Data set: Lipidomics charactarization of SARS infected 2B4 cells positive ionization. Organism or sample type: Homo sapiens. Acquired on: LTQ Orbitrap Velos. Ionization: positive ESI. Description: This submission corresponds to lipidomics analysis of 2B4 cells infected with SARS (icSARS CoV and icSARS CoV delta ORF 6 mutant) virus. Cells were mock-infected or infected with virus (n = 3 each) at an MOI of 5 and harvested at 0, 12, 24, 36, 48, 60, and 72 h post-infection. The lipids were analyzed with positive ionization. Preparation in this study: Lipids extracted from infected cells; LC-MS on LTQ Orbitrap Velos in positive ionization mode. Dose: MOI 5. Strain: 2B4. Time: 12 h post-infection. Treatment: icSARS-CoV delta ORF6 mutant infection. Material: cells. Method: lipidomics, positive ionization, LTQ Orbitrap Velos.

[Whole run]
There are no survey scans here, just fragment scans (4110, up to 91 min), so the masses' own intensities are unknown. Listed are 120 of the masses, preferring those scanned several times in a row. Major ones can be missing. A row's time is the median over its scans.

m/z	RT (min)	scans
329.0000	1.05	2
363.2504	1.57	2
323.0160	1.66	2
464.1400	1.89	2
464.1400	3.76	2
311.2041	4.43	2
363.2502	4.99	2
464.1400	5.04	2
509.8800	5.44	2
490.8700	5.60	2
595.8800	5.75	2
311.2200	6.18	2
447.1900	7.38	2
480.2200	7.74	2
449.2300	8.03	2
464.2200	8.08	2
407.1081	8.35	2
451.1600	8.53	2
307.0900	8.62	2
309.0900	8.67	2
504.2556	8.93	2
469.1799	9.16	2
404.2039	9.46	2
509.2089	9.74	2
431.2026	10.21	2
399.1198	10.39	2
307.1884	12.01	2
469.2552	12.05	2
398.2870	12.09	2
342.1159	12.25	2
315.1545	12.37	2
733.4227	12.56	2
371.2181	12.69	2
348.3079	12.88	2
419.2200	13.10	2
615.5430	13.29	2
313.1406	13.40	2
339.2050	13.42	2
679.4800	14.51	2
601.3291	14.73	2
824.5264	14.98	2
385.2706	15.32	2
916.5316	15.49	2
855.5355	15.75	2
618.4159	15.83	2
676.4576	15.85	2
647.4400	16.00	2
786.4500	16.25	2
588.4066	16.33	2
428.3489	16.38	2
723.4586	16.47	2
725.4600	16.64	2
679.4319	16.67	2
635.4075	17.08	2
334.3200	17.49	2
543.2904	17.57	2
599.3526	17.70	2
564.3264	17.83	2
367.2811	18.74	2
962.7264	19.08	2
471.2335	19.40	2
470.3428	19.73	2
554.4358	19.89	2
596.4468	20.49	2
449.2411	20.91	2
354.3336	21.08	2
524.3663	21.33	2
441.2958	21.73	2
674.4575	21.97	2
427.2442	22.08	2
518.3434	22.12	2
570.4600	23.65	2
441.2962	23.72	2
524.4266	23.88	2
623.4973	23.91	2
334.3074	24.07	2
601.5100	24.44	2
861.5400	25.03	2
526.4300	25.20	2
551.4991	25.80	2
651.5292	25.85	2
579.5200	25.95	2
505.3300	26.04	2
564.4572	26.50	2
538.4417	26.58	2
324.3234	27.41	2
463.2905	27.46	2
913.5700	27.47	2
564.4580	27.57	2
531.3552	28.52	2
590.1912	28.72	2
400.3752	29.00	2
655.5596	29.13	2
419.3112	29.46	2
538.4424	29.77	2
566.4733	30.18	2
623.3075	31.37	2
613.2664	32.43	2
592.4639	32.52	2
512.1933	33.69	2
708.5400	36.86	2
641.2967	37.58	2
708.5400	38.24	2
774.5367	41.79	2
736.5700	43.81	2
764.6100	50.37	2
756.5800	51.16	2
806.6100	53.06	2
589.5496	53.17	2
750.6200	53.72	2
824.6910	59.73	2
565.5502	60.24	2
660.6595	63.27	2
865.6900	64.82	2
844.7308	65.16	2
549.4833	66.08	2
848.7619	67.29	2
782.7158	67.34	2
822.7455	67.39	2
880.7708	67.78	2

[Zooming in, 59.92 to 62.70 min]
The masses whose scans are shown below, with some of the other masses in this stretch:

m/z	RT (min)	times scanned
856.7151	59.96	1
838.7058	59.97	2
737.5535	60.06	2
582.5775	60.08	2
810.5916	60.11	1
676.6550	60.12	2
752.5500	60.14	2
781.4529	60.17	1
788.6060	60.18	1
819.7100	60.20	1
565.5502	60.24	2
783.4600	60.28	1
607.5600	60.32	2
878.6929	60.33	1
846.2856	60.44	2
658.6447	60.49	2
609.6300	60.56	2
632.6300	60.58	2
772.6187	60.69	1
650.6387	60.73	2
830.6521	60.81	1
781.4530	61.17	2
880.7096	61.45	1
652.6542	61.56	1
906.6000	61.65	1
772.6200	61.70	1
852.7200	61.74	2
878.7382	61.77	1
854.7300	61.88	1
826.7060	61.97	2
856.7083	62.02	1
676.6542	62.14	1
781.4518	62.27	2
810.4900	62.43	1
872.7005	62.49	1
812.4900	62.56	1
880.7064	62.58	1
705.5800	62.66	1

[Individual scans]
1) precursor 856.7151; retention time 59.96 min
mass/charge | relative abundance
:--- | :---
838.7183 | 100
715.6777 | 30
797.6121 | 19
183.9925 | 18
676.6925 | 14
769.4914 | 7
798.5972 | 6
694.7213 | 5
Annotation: Best ion formula, uncertain: C50H98NO9+.

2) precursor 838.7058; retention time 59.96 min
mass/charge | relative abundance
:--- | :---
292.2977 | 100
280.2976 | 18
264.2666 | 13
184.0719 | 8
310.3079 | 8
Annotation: Peaks explained: 310.3079 C20H40NO+, 292.2977 C20H38N+, 280.2976 C19H38N+, 264.2666 C18H34N+. Ion C50H96NO8+, likely [M+H]+ of C50H95NO8; structure open. Likely class: Sphingolipids.

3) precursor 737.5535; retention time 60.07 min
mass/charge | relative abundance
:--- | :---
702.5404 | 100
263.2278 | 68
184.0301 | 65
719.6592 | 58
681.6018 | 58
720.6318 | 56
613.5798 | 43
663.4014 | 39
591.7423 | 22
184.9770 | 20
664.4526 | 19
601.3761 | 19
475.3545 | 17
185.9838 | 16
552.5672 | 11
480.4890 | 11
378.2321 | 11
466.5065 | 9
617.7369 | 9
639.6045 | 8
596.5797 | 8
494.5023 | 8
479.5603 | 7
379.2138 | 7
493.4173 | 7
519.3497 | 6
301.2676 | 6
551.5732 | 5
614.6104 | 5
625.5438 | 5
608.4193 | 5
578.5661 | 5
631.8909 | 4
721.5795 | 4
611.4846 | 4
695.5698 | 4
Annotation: Best ion formula, uncertain: C42H78N2O6P+. A better scan would help confirm this.

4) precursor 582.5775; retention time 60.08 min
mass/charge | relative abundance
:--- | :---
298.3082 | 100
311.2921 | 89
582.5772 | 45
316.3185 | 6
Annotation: Peaks explained: 316.3185 C19H42NO2+, 311.2921 C20H39O2+, 298.3082 C19H40NO+. Ion formula C37H76NO3+; adduct and structure open.

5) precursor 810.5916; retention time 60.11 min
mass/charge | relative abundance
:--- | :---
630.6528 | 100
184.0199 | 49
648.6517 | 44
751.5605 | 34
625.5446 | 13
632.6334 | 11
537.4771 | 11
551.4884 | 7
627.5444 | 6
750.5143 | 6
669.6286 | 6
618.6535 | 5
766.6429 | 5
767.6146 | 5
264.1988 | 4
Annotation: Assigned product ions: 751.5605 C44H80O7P+, 630.6528 C43H84NO+. Tentatively the lipid PC 38:4 (C46H84NO8P, [M+H]+).

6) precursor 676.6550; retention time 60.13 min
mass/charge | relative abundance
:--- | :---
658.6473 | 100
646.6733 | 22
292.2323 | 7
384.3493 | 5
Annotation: Neutral losses: H2O to 658.6473. Tentatively the lipid Cer 44:2;O2 (C44H85NO3, [M+H]+). A better scan would help confirm this.

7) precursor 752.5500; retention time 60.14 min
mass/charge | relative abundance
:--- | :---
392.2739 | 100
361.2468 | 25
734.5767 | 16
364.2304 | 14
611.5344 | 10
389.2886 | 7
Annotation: Neutral losses: C2H8NO4P to 611.5344. Fragments: 611.5344 C41H71O3+, 361.2468 C19H38O4P+. Best ion formula, uncertain: C43H79NO7P+.

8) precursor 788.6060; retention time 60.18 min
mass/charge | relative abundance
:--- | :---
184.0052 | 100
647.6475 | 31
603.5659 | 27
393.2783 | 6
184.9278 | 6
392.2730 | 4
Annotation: Tentatively the lipid PC 36:1 (C44H86NO8P, [M+H]+). A better scan would help confirm this.

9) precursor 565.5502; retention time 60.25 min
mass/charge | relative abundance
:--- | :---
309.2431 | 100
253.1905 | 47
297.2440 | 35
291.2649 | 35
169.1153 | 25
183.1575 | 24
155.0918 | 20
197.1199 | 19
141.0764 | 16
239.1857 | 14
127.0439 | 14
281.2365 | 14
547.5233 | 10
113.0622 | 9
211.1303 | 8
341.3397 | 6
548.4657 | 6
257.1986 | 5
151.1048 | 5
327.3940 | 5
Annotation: Best ion formula, uncertain: C37H73O3+. Another ion of the same compound would help confirm this.

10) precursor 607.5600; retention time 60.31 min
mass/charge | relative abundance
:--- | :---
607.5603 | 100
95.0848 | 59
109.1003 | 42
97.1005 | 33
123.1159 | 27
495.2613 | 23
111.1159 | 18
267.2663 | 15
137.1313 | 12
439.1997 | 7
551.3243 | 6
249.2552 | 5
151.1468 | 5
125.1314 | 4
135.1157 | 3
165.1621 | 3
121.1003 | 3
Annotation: Fragment formulas: 109.1003 C8H13+, 97.1005 C7H13+, 95.0848 C7H11+. Ion formula C39H75O4+; adduct and structure open.

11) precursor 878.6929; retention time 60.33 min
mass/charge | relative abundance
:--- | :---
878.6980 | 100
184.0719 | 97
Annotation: Ion C52H97NO7P+, likely [M+H]+ of C52H96NO7P; structure open. Likely class: Glycerophospholipids.

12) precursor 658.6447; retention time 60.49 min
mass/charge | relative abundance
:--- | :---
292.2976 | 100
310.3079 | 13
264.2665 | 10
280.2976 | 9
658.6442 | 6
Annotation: Assigned product ions: 310.3079 C20H40NO+, 292.2976 C20H38N+. Ion formula C44H84NO2+; adduct and structure open. Likely class: Sphingolipids.

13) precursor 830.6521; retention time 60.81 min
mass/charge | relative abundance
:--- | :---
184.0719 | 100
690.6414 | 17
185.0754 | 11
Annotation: PC 39:1, C47H92NO8P, [M+H]+; phosphatidylcholine by its class-specific fragments.

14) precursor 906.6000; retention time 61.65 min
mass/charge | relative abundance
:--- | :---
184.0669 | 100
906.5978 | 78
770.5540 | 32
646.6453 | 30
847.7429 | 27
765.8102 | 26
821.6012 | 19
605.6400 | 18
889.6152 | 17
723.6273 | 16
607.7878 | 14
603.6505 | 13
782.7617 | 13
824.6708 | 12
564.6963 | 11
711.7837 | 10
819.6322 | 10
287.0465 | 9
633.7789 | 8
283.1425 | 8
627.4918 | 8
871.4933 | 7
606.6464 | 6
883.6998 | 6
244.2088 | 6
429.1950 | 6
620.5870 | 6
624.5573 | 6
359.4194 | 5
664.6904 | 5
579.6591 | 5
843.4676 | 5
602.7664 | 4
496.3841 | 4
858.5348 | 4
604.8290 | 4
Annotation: Assigned product ions: 646.6453 C43H84NO2+, 627.4918 C33H72O8P+, 283.1425 C15H24O3P+. Best ion formula, uncertain: C47H89NO13P+.

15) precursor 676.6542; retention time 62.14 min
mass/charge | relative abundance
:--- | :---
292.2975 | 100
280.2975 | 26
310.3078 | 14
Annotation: Peaks explained: 310.3078 C20H40NO+, 292.2975 C20H38N+, 280.2975 C19H38N+. Ion formula C44H86NO3+; adduct and structure open. Likely class: Sphingolipids.

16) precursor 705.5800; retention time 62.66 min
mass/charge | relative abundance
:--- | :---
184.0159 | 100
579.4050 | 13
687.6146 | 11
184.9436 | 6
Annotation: Best ion formula, uncertain: C39H82N2O6P+. A better scan would help confirm this.

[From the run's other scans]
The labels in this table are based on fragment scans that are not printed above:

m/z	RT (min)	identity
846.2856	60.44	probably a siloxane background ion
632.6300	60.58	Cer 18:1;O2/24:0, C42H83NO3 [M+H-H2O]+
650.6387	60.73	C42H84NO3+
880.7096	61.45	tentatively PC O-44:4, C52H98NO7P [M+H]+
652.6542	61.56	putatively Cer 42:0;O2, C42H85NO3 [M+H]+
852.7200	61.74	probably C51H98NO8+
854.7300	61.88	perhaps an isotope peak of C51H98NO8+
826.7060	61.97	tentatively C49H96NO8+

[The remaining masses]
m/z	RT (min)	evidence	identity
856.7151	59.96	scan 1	tentatively C50H98NO9+
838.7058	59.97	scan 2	probably C50H95NO8 [M+H]+
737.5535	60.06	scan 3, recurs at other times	tentatively C42H78N2O6P+ (perhaps background, or a peak's tail)
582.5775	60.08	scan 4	C37H76NO3+
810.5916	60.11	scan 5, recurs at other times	tentatively PC 38:4, C46H84NO8P [M+H]+ (perhaps background, or a peak's tail)
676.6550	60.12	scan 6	tentatively Cer 44:2;O2, C44H85NO3 [M+H]+
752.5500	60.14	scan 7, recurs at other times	tentatively C43H79NO7P+ (perhaps background, or a peak's tail)
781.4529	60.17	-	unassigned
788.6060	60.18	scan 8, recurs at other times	tentatively PC 36:1, C44H86NO8P [M+H]+ (perhaps background, or a peak's tail)
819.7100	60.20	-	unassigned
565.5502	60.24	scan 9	tentatively C37H73O3+
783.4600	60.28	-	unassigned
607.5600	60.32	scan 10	C39H75O4+
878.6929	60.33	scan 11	probably C52H96NO7P [M+H]+
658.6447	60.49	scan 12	C44H84NO2+
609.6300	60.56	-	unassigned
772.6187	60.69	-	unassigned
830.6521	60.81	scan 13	PC 39:1, C47H92NO8P [M+H]+
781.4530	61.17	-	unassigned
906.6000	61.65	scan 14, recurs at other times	tentatively C47H89NO13P+ (perhaps background, or a peak's tail)
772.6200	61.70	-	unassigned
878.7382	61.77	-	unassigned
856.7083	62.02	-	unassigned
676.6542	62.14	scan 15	C44H86NO3+
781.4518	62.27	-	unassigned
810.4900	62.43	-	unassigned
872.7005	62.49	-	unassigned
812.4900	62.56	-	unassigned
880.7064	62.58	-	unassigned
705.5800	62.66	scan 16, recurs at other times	tentatively C39H82N2O6P+ (perhaps background, or a peak's tail)